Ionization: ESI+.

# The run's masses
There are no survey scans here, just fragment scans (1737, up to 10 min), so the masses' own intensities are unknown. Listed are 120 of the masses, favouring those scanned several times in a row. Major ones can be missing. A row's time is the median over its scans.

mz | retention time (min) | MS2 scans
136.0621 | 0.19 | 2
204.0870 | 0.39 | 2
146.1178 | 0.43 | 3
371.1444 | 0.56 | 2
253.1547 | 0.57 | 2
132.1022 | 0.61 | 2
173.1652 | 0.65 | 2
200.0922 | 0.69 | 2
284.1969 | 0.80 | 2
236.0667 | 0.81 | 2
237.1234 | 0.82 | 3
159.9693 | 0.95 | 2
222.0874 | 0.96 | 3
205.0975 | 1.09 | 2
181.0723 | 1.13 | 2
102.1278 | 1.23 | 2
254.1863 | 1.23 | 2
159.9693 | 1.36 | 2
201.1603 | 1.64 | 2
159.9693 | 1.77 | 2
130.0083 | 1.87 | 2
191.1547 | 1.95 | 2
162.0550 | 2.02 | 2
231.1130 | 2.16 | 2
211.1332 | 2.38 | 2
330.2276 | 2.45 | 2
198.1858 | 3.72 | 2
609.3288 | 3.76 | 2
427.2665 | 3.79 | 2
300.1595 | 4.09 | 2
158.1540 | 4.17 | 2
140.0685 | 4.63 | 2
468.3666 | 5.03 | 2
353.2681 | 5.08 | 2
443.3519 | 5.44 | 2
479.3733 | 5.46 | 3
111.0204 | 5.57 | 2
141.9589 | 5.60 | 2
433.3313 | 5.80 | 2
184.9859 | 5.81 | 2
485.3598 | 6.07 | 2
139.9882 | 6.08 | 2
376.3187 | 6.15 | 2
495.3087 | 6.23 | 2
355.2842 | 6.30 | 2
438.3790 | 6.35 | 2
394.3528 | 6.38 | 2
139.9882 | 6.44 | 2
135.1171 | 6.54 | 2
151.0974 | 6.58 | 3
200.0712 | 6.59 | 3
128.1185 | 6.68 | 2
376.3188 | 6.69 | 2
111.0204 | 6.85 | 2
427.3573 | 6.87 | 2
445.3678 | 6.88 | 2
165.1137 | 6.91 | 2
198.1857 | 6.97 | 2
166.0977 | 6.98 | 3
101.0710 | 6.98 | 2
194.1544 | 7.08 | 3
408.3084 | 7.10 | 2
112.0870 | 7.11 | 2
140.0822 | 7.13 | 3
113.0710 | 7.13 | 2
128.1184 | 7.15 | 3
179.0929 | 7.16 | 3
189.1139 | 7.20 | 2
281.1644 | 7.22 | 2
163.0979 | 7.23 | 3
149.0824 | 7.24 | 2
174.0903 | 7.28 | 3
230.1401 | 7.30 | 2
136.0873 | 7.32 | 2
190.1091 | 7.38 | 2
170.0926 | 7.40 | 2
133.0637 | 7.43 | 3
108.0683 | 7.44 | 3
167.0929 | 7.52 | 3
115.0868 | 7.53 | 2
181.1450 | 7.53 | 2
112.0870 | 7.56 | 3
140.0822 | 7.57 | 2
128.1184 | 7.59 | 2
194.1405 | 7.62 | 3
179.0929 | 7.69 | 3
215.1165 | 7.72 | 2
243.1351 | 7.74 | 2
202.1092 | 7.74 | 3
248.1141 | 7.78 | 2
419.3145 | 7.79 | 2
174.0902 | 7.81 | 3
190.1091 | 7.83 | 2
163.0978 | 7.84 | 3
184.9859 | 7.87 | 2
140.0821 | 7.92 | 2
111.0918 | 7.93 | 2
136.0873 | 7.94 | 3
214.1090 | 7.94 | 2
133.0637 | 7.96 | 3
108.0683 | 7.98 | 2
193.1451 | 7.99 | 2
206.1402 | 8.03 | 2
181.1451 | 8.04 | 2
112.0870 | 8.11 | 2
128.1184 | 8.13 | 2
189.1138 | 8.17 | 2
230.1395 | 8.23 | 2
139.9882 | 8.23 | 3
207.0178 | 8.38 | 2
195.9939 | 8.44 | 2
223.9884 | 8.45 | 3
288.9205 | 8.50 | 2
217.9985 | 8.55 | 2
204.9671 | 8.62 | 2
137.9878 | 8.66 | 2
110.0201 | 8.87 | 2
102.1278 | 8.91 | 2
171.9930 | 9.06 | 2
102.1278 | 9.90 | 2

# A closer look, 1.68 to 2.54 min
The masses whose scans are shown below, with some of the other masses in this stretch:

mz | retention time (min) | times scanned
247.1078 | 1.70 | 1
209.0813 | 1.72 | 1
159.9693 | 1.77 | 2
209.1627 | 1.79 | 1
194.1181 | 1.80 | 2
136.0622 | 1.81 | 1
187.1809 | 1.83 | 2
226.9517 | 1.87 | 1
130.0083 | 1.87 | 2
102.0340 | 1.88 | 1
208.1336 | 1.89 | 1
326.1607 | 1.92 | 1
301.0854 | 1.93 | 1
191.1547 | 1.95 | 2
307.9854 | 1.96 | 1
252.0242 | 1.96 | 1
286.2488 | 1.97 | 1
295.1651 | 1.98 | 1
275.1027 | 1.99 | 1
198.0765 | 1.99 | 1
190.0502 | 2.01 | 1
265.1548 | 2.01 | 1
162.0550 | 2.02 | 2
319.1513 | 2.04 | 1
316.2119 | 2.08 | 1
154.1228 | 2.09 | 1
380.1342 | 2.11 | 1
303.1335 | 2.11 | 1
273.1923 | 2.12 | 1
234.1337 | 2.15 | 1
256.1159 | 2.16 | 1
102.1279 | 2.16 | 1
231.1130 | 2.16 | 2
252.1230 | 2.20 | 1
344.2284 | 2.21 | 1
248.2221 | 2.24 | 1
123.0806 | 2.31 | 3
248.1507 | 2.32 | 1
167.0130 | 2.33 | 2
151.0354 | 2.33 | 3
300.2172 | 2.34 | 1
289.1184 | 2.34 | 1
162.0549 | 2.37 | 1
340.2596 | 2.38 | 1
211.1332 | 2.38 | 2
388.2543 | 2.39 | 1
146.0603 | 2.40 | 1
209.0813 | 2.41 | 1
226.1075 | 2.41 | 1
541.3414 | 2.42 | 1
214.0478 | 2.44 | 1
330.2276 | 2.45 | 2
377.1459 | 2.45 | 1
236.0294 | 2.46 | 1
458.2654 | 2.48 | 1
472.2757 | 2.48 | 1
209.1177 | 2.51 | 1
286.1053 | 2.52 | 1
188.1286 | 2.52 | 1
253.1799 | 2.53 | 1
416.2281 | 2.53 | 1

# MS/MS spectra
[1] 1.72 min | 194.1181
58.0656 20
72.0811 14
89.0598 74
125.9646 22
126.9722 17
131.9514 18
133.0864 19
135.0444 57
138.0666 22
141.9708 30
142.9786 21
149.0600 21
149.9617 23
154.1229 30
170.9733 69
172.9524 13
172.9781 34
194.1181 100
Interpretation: Best ion formula, uncertain: C11H16NO2+. The call may need more than this one scan.

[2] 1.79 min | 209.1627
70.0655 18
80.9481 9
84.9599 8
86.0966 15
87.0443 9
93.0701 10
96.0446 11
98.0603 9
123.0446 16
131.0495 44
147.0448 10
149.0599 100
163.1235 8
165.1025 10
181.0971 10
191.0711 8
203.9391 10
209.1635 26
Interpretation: The ion is C10H22N2NaO+. This ion alone may not settle the call. Much of the strong signal is not assigned to this ion.

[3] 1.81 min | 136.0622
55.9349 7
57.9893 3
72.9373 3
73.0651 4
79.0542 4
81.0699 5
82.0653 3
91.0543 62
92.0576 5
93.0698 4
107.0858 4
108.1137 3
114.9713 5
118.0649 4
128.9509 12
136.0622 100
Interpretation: Best ion formula, uncertain: C5H6N5+.

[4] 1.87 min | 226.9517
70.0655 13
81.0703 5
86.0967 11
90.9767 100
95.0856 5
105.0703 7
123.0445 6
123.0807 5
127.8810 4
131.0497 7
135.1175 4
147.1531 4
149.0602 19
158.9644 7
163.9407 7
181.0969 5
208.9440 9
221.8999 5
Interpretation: Reads as salt cluster ion. A better scan would help confirm this. Confidence 0.95.

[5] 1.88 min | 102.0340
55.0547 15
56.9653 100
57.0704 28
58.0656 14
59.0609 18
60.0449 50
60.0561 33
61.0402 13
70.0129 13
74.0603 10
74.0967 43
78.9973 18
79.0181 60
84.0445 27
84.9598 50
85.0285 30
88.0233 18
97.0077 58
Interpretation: Unknown.

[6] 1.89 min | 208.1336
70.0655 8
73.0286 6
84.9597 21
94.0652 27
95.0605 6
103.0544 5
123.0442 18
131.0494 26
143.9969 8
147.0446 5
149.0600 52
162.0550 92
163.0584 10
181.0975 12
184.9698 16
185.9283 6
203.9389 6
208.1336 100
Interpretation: Best ion formula, uncertain: C12H18NO2+. A better scan would help confirm this.

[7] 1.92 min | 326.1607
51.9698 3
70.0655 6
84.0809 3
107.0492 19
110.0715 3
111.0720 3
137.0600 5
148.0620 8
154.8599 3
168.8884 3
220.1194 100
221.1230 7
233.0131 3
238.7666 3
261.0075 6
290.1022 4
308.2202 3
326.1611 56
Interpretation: Best ion formula, uncertain: C17H20N5O2+. Confidence 0.67.
Chance of each structure for C17H19N5O2 [M+H]+: 0.42 4-[[[9-(oxan-2-yl)purin-6-yl]amino]methyl]phenol, Oc1ccc(CNc2ncnc3c2ncn3C2CCCCO2)cc1 | 0.03 2-[[[9-(oxan-2-yl)purin-6-yl]amino]methyl]phenol, Oc1ccccc1CNc1ncnc2c1ncn2C1CCCCO1 | 0.55 other
Peak formulas, by exact mass: 70.0655 C4H8N+ | 107.0492 C7H7O+ | 137.0600 C8H9O2+ | 148.0620 C6H6N5+ | 220.1194 C10H14N5O+ | 326.1611 precursor

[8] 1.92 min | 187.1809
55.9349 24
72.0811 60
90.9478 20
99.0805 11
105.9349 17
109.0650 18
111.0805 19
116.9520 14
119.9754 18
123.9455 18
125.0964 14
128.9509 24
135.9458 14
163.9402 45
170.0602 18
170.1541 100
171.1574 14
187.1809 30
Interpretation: Ion C10H23N2O+, likely [M+H]+ of C10H22N2O; structure open. Much of the strong signal is not assigned to this ion.

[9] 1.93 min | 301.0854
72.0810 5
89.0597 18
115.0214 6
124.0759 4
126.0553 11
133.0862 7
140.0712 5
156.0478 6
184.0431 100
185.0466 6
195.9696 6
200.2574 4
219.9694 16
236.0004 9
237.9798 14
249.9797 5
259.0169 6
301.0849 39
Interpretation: Fragments with one fitting formula: 133.0862 C6H13O3+, 126.0553 C6H8NO2+, 89.0597 C4H9O2+. Candidate ion formulas, none certain: C12H17N2O5S+ 0.36.

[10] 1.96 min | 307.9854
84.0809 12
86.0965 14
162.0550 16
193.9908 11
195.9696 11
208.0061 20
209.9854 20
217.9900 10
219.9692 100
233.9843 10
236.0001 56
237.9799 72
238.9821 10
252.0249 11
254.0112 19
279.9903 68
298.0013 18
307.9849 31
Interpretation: Reads as iron adduct ion (FeC11H10NO6+). Confidence 0.86.

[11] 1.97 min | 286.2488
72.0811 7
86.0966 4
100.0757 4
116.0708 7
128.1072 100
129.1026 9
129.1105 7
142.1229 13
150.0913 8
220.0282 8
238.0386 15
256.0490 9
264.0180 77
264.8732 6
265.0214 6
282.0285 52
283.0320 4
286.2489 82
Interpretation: Best ion formula, uncertain: C15H32N3O2+. A better scan would help confirm this.

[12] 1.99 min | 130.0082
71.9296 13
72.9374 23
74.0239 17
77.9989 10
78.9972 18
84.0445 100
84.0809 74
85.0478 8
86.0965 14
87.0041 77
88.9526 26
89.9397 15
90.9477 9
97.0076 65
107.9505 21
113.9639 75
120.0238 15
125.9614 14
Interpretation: No annotation.

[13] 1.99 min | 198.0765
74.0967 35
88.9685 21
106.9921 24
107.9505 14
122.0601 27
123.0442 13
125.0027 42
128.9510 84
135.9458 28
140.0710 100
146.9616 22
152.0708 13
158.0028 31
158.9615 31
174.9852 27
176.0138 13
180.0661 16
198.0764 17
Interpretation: The ion is C9H12NO4+. A better scan would help confirm this. Much of the strong signal is not assigned to this ion.

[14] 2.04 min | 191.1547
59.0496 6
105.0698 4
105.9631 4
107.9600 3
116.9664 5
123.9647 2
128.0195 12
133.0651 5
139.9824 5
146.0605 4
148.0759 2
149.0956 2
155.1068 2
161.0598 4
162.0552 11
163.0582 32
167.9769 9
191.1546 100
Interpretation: Fragments with one fitting formula: 105.0698 C8H9+.

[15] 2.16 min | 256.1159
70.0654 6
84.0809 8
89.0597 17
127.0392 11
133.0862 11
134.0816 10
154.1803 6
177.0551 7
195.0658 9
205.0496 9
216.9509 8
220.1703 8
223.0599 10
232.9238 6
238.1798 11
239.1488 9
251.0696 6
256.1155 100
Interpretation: The ion is C10H19NNaO5+. This ion alone may not settle the call.

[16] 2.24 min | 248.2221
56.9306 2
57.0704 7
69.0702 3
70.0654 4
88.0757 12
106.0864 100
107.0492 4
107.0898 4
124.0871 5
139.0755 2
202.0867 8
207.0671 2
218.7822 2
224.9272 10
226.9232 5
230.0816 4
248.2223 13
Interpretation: Best ion formula, uncertain: C13H30NO3+. A better scan would help confirm this. Confidence 0.71.
Peak formulas, by exact mass: 57.0704 C4H9+ | 70.0654 C4H8N+ | 88.0757 C4H10NO+ | 106.0864 C4H12NO2+ | 248.2223 precursor

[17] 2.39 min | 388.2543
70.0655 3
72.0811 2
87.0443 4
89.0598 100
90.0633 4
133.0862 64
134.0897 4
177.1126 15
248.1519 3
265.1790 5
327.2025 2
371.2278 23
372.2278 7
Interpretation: [M+NH4]+ of C16H34O9, probably Octaethylene glycol, OCCOCCOCCOCCOCCOCCOCCOCCO. Confidence 0.88. Class: Organooxygen compounds.
Chance of each structure for C16H34O9 [M+NH4]+: 0.88 Octaethylene glycol, OCCOCCOCCOCCOCCOCCOCCOCCO | 0.12 other
Peak formulas, by exact mass: 87.0443 C4H7O2+ | 89.0598 C4H9O2+ from *CCOCCO | 133.0862 C6H13O3+ from *CCOCCOCCO | 177.1126 C8H17O4+ from *CCOCCOCCOCCO | 371.2278 C16H35O9+

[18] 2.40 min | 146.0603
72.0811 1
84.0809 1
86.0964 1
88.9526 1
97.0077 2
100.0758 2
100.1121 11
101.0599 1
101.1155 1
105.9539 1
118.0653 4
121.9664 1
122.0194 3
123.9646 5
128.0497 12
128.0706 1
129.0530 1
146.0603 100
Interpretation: The ion is C9H8NO+.

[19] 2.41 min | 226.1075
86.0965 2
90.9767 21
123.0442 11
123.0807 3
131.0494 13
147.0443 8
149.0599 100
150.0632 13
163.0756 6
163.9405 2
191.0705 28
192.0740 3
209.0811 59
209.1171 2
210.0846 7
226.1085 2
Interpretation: [M+NH4]+ of C11H12O4; a weak lead is 5-(3,4-Dihydroxybenzyl)-4,5-dihydrofuran-2(3H)-one, O=C1CCC(Cc2ccc(O)c(O)c2)O1 or something close to it. Confidence 0.57.
Chance of each structure: 0.37 5-(3,4-Dihydroxybenzyl)-4,5-dihydrofuran-2(3H)-one, O=C1CCC(Cc2ccc(O)c(O)c2)O1 as [M+NH4]+ | 0.12 5-(3',5'-dihydroxyphenyl)-gamma-valerolactone, O=C1CCC(Cc2cc(O)cc(O)c2)O1 as [M+NH4]+ | 0.07 4-amino-5-(3,4-dihydroxyphenyl)pentanoic acid, NC(CCC(=O)O)Cc1ccc(O)c(O)c1 as [M+H]+ | 0.05 5-[(2,3-dihydroxyphenyl)methyl]oxolan-2-one, O=C1CCC(Cc2cccc(O)c2O)O1 as [M+NH4]+ | 0.04 4-[2-(3,4-dihydroxyphenyl)ethyl]oxetan-2-one, O=C1CC(CCc2ccc(O)c(O)c2)O1 as [M+NH4]+ | 0.35 other
Peak formulas, by exact mass: 123.0442 C7H7O2+ | 131.0494 C9H7O+ | 147.0443 C9H7O2+ | 149.0599 C9H9O2+ | 163.0756 C10H11O2+ | 191.0705 C11H11O3+ | 209.0811 C11H13O4+ | 226.1085 precursor

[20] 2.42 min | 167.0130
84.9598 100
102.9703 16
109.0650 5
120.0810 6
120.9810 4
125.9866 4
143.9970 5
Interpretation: Reads as inorganic or metal-containing ion. Confidence 0.80.

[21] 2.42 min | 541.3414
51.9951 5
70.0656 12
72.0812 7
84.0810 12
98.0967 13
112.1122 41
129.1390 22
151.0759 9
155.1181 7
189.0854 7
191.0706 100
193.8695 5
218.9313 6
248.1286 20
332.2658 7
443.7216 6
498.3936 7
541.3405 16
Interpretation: Ion C30H45N4O5+, likely [M+H]+ of C30H44N4O5; structure open. Confidence 0.86.
Peak formulas, by exact mass: 70.0656 C4H8N+ | 72.0812 C4H10N+ | 84.0810 C5H10N+ | 98.0967 C6H12N+ | 112.1122 C7H14N+ | 129.1390 C7H17N2+ | 151.0759 C9H11O2+ | 155.1181 C8H15N2O+ | 191.0706 C11H11O3+ | 248.1286 C14H18NO3+ | 541.3405 precursor

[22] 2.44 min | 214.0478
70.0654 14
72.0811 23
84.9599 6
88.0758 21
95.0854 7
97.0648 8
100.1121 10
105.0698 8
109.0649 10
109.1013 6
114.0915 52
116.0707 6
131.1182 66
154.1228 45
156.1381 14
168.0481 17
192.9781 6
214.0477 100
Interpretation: The ion is C10H9NNaO3+. This ion alone may not settle the call. Much of the strong signal is not assigned to this ion.

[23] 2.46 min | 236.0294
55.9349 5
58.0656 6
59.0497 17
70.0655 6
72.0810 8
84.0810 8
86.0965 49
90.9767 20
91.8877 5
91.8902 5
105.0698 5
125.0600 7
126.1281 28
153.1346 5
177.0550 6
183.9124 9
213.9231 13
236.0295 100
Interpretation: Unassigned.

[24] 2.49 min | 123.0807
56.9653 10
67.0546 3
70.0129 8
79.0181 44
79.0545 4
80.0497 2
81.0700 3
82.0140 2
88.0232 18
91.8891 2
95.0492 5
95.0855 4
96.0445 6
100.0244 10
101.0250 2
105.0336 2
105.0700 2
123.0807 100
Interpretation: Ion C8H11O+, likely [M+H]+ of C8H10O; structure open.

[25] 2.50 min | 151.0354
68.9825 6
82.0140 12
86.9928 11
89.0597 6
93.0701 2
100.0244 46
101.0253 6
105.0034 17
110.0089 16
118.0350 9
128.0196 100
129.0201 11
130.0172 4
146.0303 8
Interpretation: Reads as magnesium adduct ion (MgC5H7N2O2+). Confidence 0.79.

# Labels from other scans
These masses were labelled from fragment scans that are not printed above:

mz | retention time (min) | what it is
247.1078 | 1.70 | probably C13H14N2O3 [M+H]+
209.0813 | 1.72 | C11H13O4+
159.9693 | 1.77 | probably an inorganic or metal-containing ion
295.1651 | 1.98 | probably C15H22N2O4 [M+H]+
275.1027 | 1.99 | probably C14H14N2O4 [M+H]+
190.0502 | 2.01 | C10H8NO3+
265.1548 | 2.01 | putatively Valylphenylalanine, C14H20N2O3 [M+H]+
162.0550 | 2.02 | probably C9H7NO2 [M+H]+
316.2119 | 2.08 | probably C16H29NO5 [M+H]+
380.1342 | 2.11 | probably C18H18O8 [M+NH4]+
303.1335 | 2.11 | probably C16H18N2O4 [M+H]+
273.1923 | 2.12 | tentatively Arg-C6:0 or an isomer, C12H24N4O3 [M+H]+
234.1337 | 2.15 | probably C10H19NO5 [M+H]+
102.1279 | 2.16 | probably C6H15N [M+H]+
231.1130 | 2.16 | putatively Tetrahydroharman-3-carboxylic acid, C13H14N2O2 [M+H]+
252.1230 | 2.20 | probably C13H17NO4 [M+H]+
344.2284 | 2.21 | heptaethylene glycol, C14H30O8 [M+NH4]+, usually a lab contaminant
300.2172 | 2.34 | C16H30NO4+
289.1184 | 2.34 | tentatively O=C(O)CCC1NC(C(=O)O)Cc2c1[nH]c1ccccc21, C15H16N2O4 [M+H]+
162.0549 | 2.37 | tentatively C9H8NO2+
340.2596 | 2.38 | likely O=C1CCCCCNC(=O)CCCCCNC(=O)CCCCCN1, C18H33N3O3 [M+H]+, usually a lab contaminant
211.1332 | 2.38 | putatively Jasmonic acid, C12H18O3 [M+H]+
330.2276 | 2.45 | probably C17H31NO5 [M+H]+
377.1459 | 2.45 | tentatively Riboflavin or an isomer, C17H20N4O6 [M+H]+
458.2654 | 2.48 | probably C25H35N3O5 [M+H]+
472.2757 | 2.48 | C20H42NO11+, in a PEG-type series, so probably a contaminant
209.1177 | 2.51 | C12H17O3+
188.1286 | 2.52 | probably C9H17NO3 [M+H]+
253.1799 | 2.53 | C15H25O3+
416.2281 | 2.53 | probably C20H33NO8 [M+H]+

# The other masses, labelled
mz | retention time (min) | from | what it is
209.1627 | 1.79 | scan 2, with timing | probably [M+Na]+ of the molecule that gives 187.1809 (C10H22N2O)
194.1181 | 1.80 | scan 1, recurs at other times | tentatively C11H16NO2+ (perhaps background, or a peak's tail)
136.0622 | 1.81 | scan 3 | tentatively C5H6N5+
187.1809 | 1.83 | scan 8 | probably C10H22N2O [M+H]+ (the spectrum may be mixed)
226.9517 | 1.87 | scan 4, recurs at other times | probably a salt cluster ion (perhaps background, or a peak's tail)
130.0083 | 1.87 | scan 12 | unknown
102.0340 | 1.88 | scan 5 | unknown
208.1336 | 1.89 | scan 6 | tentatively C12H18NO2+
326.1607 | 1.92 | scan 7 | tentatively C17H20N5O2+
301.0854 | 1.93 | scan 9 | unknown
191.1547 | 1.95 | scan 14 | unknown
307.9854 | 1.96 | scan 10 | probably an iron adduct ion
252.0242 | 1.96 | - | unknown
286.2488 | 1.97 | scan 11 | tentatively C15H32N3O2+
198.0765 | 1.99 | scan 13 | probably C9H12NO4+ (the spectrum may be mixed)
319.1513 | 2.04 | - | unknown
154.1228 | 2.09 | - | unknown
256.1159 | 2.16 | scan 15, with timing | probably [M+Na]+ of the molecule that gives 234.1337 (C10H19NO5)
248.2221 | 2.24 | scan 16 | tentatively C13H30NO3+
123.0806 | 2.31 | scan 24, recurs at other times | probably C8H10O [M+H]+ (perhaps background, or a peak's tail)
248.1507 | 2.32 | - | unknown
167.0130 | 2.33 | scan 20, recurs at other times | probably an inorganic or metal-containing ion (perhaps background, or a peak's tail)
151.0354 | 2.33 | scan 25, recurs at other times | probably a magnesium adduct ion (perhaps background, or a peak's tail)
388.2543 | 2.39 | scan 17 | likely Octaethylene glycol, C16H34O9 [M+NH4]+, usually a lab contaminant
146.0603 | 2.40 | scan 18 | probably C9H8NO+
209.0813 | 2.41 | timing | probably [M+H]+ of the molecule that gives 226.1075 (C11H12O4)
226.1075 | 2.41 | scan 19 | tentatively 5-(3,4-Dihydroxybenzyl)-4,5-dihydrofuran-2(3H)-one or an isomer, C11H12O4 [M+NH4]+
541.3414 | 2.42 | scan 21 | probably C30H44N4O5 [M+H]+
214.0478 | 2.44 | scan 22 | probably C10H9NNaO3+ (the spectrum may be mixed)
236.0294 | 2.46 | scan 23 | unknown
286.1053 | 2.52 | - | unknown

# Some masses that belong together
- At 1.83 min, 2 masses probably come from one molecule, C10H22N2O: 187.1809 [M+H]+ and 209.1627 [M+Na]+.
- At 2.15 min, 2 masses probably come from one molecule, C10H19NO5: 234.1337 [M+H]+ and 256.1159 [M+Na]+.
- At 2.41 min, 2 masses probably come from one molecule, tentatively 5-(3,4-Dihydroxybenzyl)-4,5-dihydrofuran-2(3H)-one or an isomer (C11H12O4): 226.1075 [M+NH4]+ and 209.0813 [M+H]+.